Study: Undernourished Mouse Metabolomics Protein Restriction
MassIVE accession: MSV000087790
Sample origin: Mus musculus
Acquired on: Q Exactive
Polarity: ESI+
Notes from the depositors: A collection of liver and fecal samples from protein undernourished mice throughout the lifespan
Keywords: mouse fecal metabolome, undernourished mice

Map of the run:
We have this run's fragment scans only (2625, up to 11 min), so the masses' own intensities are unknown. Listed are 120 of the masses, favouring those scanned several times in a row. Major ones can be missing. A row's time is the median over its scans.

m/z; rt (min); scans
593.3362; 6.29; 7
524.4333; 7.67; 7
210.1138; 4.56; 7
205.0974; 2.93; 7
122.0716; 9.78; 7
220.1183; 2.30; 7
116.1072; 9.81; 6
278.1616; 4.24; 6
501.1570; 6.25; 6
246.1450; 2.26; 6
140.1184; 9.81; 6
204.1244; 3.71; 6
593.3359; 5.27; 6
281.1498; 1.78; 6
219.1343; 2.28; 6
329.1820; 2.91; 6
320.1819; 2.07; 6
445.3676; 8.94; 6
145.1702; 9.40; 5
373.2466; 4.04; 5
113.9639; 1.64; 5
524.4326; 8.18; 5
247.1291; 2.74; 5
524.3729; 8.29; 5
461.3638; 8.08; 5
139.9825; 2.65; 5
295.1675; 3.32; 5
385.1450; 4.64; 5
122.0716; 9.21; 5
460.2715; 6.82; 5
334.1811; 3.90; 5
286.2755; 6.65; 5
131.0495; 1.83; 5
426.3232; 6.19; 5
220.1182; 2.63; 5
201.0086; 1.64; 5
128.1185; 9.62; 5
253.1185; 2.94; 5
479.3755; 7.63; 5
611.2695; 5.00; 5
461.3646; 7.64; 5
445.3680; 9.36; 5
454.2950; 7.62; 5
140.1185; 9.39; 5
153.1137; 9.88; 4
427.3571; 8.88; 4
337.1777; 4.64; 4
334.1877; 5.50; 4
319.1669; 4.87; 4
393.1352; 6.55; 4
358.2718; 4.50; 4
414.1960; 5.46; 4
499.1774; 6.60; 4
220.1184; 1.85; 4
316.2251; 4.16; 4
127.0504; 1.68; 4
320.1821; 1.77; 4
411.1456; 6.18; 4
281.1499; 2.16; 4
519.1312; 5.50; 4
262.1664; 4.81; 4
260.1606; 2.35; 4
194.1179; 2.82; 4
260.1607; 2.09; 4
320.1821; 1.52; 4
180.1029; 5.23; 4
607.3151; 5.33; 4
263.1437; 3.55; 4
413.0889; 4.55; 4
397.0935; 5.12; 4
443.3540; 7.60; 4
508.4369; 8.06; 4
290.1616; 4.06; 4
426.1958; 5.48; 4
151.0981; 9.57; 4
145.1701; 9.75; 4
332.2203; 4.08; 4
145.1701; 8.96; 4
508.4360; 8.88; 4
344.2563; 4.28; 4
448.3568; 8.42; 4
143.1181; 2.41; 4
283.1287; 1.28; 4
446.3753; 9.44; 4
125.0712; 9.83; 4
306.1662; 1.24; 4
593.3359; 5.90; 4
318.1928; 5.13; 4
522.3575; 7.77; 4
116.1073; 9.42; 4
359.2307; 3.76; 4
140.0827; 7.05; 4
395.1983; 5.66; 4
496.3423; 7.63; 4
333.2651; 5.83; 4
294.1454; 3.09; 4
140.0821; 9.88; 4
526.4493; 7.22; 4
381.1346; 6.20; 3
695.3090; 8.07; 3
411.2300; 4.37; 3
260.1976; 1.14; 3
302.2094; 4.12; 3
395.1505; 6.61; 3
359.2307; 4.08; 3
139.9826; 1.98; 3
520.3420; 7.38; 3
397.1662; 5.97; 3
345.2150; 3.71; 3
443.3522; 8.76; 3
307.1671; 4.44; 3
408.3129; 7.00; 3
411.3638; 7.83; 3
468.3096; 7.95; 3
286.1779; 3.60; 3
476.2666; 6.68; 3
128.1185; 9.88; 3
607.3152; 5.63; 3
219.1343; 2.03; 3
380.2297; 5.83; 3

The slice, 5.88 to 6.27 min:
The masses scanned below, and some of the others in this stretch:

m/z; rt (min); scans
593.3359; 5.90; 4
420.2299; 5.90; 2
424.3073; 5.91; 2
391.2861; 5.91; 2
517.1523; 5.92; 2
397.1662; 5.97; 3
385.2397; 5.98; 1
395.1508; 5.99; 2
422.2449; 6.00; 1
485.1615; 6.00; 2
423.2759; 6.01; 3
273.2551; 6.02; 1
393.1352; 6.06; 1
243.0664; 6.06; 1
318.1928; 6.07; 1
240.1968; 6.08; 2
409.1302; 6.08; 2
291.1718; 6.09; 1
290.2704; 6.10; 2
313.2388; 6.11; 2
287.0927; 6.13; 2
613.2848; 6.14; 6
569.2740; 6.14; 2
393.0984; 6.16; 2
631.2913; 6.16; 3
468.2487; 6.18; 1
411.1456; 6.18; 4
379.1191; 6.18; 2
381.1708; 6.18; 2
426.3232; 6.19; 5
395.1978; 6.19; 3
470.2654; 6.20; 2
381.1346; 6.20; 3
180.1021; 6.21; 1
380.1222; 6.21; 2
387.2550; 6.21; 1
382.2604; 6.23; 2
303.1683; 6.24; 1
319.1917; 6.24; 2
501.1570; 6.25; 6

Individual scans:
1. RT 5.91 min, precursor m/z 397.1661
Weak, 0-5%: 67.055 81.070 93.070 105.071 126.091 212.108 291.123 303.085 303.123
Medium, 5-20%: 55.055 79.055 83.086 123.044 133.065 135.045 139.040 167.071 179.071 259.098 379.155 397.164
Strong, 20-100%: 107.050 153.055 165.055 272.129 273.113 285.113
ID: Likely formula C23H24O6 ([M+H]+, ion C23H25O6+).
Chance of each structure for C23H24O6 [M+H]+: 9% COc1cc(O)c(Cc2ccccc2O)c(O)c1C(O)CCc1ccc(O)cc1 (in silico); 4% COc1cc(O)c(C(O)CCc2ccc(O)cc2)c(O)c1Cc1ccccc1O (in silico); 87% not listed
Annotated peaks: 397.164: C23H25O6+ precursor; 379.155: C23H23O5+ (loss of H2O); 303.085: C16H15O6+ (loss of C7H10); 291.123: C16H19O5+; 285.113: C17H17O4+; 273.113: C16H17O4+; 259.098: C15H15O4+; 179.071: C10H11O3+; 167.071: C9H11O3+; 165.055: C9H9O3+; 153.055: C8H9O3+; 139.040: C7H7O3+; 135.045: C8H7O2+; 133.065: C9H9O+; 123.044: C7H7O2+; 107.050: C7H7O+; 105.071: C8H9+; 83.086: C6H11+; 79.055: C6H7+; 67.055: C5H7+; 55.055: C4H7+

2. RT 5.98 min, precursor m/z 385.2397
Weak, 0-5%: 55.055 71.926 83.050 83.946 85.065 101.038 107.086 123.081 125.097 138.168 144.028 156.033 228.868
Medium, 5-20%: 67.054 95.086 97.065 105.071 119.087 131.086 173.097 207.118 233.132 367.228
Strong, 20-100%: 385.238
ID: Ion formula probably C24H33O4+. A better scan would help confirm this.
Annotated peaks: 385.238: C24H33O4+ precursor; 367.228: C24H31O3+ (loss of H2O); 207.118: C16H15+; 173.097: C12H13O+; 131.086: C10H11+; 125.097: C8H13O+; 123.081: C8H11O+; 119.087: C9H11+; 107.086: C8H11+; 105.071: C8H9+; 101.038: C8H5+; 97.065: C6H9O+; 95.086: C7H11+; 85.065: C5H9O+; 83.050: C5H7O+; 67.054: C5H7+; 55.055: C4H7+

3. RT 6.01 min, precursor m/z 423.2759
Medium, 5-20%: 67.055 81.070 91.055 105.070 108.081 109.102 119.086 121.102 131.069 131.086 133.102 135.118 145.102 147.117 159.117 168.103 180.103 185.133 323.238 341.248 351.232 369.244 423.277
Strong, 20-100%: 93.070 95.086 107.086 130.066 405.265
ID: Likely formula C24H38O6 ([M+H]+, ion C24H39O6+). A better scan would help confirm this.
Annotated peaks: 423.277: C24H39O6+ precursor; 405.265: C24H37O5+ (loss of H2O); 369.244: C24H33O3+ (loss of 3 H2O); 351.232: C24H31O2+; 341.248: C23H33O2+; 323.238: C23H31O+; 185.133: C14H17+; 159.117: C12H15+; 147.117: C11H15+; 145.102: C11H13+; 135.118: C10H15+; 133.102: C10H13+; 131.086: C10H11+; 121.102: C9H13+; 119.086: C9H11+; 109.102: C8H13+; 107.086: C8H11+; 105.070: C8H9+; 95.086: C7H11+; 93.070: C7H9+; 91.055: C7H7+; 81.070: C6H9+; 67.055: C5H7+

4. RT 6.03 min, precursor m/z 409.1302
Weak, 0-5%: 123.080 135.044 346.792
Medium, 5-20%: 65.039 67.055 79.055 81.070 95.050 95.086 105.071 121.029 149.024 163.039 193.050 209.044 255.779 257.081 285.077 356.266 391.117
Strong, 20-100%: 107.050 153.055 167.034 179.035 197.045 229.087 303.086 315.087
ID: Likely formula C23H20O7 ([M+H]+, ion C23H21O7+). Class: Diarylheptanoids.
Annotated peaks: 391.117: C23H19O6+ (loss of H2O); 315.087: C17H15O6+ (loss of C6H6O); 303.086: C16H15O6+; 285.077: C16H13O5+; 257.081: C15H13O4+; 229.087: C14H13O3+; 209.044: C10H9O5+; 197.045: C9H9O5+; 193.050: C10H9O4+; 179.035: C9H7O4+; 167.034: C8H7O4+; 163.039: C9H7O3+; 153.055: C8H9O3+; 149.024: C8H5O3+; 135.044: C8H7O2+; 123.080: C8H11O+; 121.029: C7H5O2+; 107.050: C7H7O+; 105.071: C8H9+; 95.086: C7H11+; 95.050: C6H7O+; 81.070: C6H9+; 79.055: C6H7+; 67.055: C5H7+; 65.039: C5H5+

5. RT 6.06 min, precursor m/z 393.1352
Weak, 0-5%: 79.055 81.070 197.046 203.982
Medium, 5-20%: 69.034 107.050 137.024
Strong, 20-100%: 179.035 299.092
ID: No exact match. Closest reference: 2',4'-dihydroxy-3'-(2-hydroxy benzyl)-6'-methoxy chalcone, COc1cc(O)c(Cc2ccccc2O)c(O)c1C(=O)C=Cc1ccccc1 ([M+H]+ 377.1384), shifted by +15.9949 (+O). Likely C23H20O6, observed as [M+H]+. Treat the relationship as a lead only.
Annotated peaks: 299.092: C17H15O5+ (loss of C6H6O); 197.046: C9H9O5+; 179.035: C9H7O4+; 137.024: C7H5O3+; 107.050: C7H7O+; 79.055: C6H7+; 69.034: C4H5O+

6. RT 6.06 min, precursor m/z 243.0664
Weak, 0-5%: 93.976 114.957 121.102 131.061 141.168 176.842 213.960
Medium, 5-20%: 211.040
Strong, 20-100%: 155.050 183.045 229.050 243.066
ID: Likely formula C14H10O4 ([M+H]+, ion C14H11O4+).
Chance of each structure for C14H10O4 [M+H]+: 4% methyl 1-oxobenzo[e][1]benzofuran-2-carboxylate, COC(=O)C1Oc2ccc3ccccc3c2C1=O; 4% furomollugin, COC(=O)c1c(O)c2ccccc2c2occc12; 3% methyl 2-hydroxydibenzofuran-3-carboxylate, COC(=O)c1cc2oc3ccccc3c2cc1O (in silico); 89% not listed
Annotated peaks: 243.066: C14H11O4+ precursor; 229.050: C13H9O4+ (loss of CH2); 211.040: C13H7O3+ (loss of CH4O); 183.045: C12H7O2+ (loss of C2H4O2); 155.050: C11H7O+ (loss of C3H4O3)

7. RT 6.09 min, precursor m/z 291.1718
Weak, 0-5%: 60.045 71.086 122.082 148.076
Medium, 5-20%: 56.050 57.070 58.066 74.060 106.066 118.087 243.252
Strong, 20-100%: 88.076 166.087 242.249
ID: Ion formula probably C16H23N2O3+.
Annotated peaks: 166.087: C9H12NO2+; 122.082: C4H12NO3+; 118.087: C5H12NO2+; 106.066: C7H8N+; 88.076: C4H10NO+; 74.060: C3H8NO+; 58.066: C3H8N+; 57.070: C4H9+; 56.050: C3H6N+

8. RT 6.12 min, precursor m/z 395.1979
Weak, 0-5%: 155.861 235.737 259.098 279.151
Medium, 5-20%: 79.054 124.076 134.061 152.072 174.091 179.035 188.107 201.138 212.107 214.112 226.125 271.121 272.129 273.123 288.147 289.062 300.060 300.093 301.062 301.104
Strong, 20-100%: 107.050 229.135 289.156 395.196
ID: Likely formula C23H26N2O4 ([M+H]+, ion C23H27N2O4+).
Annotated peaks: 395.196: C23H27N2O4+ precursor; 289.156: C16H21N2O3+; 279.151: C18H19N2O+; 273.123: C15H17N2O3+; 272.129: C16H18NO3+; 259.098: C15H15O4+; 229.135: C14H17N2O+; 226.125: C15H16NO+; 212.107: C14H14NO+; 201.138: C13H17N2+; 188.107: C12H14NO+; 179.035: C9H7O4+; 174.091: C11H12NO+; 152.072: C8H10NO2+; 134.061: C8H8NO+; 124.076: C7H10NO+; 107.050: C7H7O+; 79.054: C6H7+

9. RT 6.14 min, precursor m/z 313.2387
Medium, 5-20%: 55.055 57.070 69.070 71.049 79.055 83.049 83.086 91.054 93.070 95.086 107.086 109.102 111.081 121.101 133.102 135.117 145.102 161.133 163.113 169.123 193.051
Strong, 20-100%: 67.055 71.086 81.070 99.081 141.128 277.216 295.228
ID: Ion formula probably C18H33O4+.
Chance of each structure for C18H32O4 [M+H]+: 9% CCCCCC(=O)CCCC(=O)CCCCCCCC(=O)O (in silico); 91% not listed
Annotated peaks: 295.228: C18H31O3+ (loss of H2O); 277.216: C18H29O2+ (loss of 2 H2O); 169.123: C10H17O2+; 163.113: C11H15O+; 161.133: C12H17+; 145.102: C11H13+; 141.128: C9H17O+; 135.117: C10H15+; 133.102: C10H13+; 121.101: C9H13+; 111.081: C7H11O+; 109.102: C8H13+; 107.086: C8H11+; 99.081: C6H11O+; 95.086: C7H11+; 93.070: C7H9+; 91.054: C7H7+; 83.086: C6H11+; 83.049: C5H7O+; 81.070: C6H9+; 79.055: C6H7+; 71.086: C5H11+; 71.049: C4H7O+; 69.070: C5H9+; 67.055: C5H7+; 57.070: C4H9+; 55.055: C4H7+

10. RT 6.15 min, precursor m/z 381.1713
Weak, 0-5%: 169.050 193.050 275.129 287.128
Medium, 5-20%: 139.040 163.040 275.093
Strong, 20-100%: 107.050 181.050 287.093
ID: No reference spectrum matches. Ranked ion formulas (unconfirmed): C23H25O5+ 0.68. Assuming C23H25O5+: assigned product ions: 287.128 C17H19O4+, 287.093 C16H15O5+, 275.093 C15H15O5+, 181.050 C9H9O4+, 163.040 C9H7O3+, 139.040 C7H7O3+, 107.050 C7H7O+.

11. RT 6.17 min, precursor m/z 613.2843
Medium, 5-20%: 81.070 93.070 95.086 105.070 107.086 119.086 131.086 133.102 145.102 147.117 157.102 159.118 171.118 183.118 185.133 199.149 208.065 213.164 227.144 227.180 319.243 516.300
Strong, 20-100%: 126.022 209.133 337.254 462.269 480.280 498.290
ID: [M+NH4]+ of C26H45NO10S2; a weak lead is 3-Sulfocholyltaurine, CC(CCC(=O)NCCS(=O)(=O)O)C1CCC2C3C(O)CC4CC(OS(=O)(=O)O)CCC4(C)C3CC(O)C12C or something close to it. Class: Steroids and steroid derivatives.
Chance of each structure for C26H45NO10S2 [M+NH4]+: 26% 3-Sulfocholyltaurine, CC(CCC(=O)NCCS(=O)(=O)O)C1CCC2C3C(O)CC4CC(OS(=O)(=O)O)CCC4(C)C3CC(O)C12C; 16% CC(CCC(=O)NCCS(=O)(=O)O)C1CCC2C3C(OS(=O)(=O)O)CC4CC(O)CCC4(C)C3CC(O)C12C; 58% not listed
Annotated peaks: 516.300: C26H46NO7S+ (loss of H3NO3S); 498.290: C23H48NO6S2+; 227.180: C17H23+; 227.144: C16H19O+; 213.164: C16H21+; 208.065: C7H14NO4S+; 199.149: C15H19+; 185.133: C14H17+; 183.118: C14H15+; 171.118: C13H15+; 159.118: C12H15+; 157.102: C12H13+; 147.117: C11H15+; 145.102: C11H13+; 133.102: C10H13+; 131.086: C10H11+; 126.022: C2H8NO3S+; 119.086: C9H11+; 107.086: C8H11+; 105.070: C8H9+; 95.086: C7H11+; 93.070: C7H9+; 81.070: C6H9+

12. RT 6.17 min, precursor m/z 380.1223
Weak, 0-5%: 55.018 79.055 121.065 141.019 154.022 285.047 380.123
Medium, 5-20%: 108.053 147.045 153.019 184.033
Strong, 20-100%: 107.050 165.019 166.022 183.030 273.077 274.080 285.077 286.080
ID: Likely formula C22H18O6 ([M+H]+, ion C22H19O6+). What was isolated is the M+1 isotope of that ion.

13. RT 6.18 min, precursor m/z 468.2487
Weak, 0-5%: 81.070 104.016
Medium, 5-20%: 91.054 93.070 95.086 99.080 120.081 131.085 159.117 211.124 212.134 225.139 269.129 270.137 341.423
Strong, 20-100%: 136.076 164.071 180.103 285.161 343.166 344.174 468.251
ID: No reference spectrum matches. No formula scored well. Low-mass fragments fit 159.117 C12H15+, 95.086 C7H11+, 93.070 C7H9+, 91.054 C7H7+.

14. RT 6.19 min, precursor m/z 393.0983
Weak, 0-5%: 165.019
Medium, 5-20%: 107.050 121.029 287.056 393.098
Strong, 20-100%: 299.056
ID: [M+H]+ of C22H16O7; a weak lead is 8-C-p-Hydroxybenzylkaempferol, O=c1c(O)c(-c2ccc(O)cc2)oc2c(Cc3ccc(O)cc3)c(O)cc(O)c12 or something close to it.
Chance of each structure for C22H16O7 [M+H]+: 41% 8-C-p-Hydroxybenzylkaempferol, O=c1c(O)c(-c2ccc(O)cc2)oc2c(Cc3ccc(O)cc3)c(O)cc(O)c12; 59% not listed
Annotated peaks: 393.098: C22H17O7+ precursor; 299.056: C16H11O6+ (loss of C6H6O); 287.056: C15H11O6+; 121.029: C7H5O2+; 107.050: C7H7O+

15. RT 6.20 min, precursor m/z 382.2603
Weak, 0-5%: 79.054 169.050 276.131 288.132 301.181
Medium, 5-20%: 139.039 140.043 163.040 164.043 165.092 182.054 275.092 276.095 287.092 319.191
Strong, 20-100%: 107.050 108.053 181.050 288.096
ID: Composition C21H36NO5+; not identified further. A better scan would help confirm this.
Annotated peaks: 319.191: C19H27O4+; 181.050: C9H9O4+; 169.050: C8H9O4+; 165.092: C10H13O2+; 163.040: C9H7O3+; 139.039: C7H7O3+; 107.050: C7H7O+

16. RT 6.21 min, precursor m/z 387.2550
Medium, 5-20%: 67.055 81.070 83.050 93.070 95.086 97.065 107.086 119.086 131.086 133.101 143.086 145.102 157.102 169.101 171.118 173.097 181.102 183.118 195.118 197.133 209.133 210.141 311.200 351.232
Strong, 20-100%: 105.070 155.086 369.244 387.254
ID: Composition C24H35O4+; not identified further. Class: Steroids and steroid derivatives. A better scan would help confirm this.
Chance of each structure: 27% 12alpha-hydroxy-3-oxochola-4,6-dien-24-oate, CC(CCC(=O)O)C1CCC2C3C=CC4=CC(=O)CCC4(C)C3CC(O)C12C as [M+H]+; 4% 7alpha,12alpha-dihydroxy-3-oxochol-4-en-24-oate, CC(CCC(=O)O)C1CCC2C3C(O)CC4=CC(=O)CCC4(C)C3CC(O)C12C as [M+H-H2O]+; 69% not listed
Annotated peaks: 387.254: C24H35O4+ precursor; 369.244: C24H33O3+ (loss of H2O); 351.232: C24H31O2+ (loss of 2 H2O); 311.200: C21H27O2+ (loss of C3H8O2); 209.133: C16H17+; 197.133: C15H17+; 195.118: C15H15+; 183.118: C14H15+; 181.102: C14H13+; 173.097: C12H13O+; 171.118: C13H15+; 169.101: C13H13+; 157.102: C12H13+; 155.086: C12H11+; 145.102: C11H13+; 143.086: C11H11+; 133.101: C10H13+; 131.086: C10H11+; 119.086: C9H11+; 107.086: C8H11+; 105.070: C8H9+; 97.065: C6H9O+; 95.086: C7H11+; 93.070: C7H9+; 83.050: C5H7O+; 81.070: C6H9+; 67.055: C5H7+

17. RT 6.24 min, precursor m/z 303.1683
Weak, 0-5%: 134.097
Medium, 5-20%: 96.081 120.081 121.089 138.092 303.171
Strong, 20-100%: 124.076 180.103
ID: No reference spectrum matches. Ranked ion formulas (unconfirmed): C12H23N4O5+ 0.27. Low-mass fragments fit 120.081 C8H10N+, 96.081 C6H10N+.

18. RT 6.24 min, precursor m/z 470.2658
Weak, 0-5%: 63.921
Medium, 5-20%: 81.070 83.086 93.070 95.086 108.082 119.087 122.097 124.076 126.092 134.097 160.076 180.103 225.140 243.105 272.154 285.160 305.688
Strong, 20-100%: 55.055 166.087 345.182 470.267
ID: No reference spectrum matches. No formula scored well. Low-mass fragments fit 134.097 C9H12N+, 122.097 C8H12N+, 119.087 C9H11+, 108.082 C7H10N+, 95.086 C7H11+, 93.070 C7H9+, 83.086 C6H11+, 81.070 C6H9+, 55.055 C4H7+.

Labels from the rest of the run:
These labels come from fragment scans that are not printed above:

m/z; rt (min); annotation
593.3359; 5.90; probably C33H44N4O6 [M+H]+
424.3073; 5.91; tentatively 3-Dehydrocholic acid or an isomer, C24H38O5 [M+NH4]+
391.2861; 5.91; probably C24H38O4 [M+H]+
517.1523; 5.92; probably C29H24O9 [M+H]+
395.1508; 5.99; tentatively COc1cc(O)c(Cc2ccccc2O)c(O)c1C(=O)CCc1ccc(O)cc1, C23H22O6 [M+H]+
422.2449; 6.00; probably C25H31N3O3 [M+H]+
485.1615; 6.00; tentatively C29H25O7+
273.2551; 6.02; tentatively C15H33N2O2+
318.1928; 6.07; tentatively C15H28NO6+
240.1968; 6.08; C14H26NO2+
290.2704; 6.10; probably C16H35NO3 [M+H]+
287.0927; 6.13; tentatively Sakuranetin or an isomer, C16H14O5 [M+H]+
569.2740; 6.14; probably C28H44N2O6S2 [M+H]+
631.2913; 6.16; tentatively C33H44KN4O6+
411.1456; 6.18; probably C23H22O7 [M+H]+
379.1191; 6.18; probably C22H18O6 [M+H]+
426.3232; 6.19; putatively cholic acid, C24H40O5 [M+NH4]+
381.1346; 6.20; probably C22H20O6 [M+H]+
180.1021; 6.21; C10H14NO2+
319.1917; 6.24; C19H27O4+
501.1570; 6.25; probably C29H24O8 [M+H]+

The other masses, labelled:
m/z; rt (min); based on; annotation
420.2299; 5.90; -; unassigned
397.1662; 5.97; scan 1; probably C23H24O6 [M+H]+
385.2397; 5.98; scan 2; tentatively C24H33O4+
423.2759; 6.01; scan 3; probably C24H38O6 [M+H]+
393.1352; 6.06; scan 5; probably C23H20O6 [M+H]+
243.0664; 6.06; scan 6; probably C14H10O4 [M+H]+
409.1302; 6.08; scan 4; probably C23H20O7 [M+H]+
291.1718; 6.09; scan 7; tentatively C16H23N2O3+
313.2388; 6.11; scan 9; tentatively C18H33O4+
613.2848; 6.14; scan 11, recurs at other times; tentatively 3-Sulfocholyltaurine or an isomer, C26H45NO10S2 [M+NH4]+ (perhaps background, or a peak's tail)
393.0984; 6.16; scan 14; tentatively 8-C-p-Hydroxybenzylkaempferol or an isomer, C22H16O7 [M+H]+
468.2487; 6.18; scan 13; unassigned
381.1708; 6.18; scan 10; unassigned
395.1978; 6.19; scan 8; probably C23H26N2O4 [M+H]+
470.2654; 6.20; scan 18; unassigned
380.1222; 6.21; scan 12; perhaps an isotope peak of C22H19O6+
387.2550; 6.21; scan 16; probably C24H35O4+
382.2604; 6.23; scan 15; probably C21H36NO5+
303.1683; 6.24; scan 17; unassigned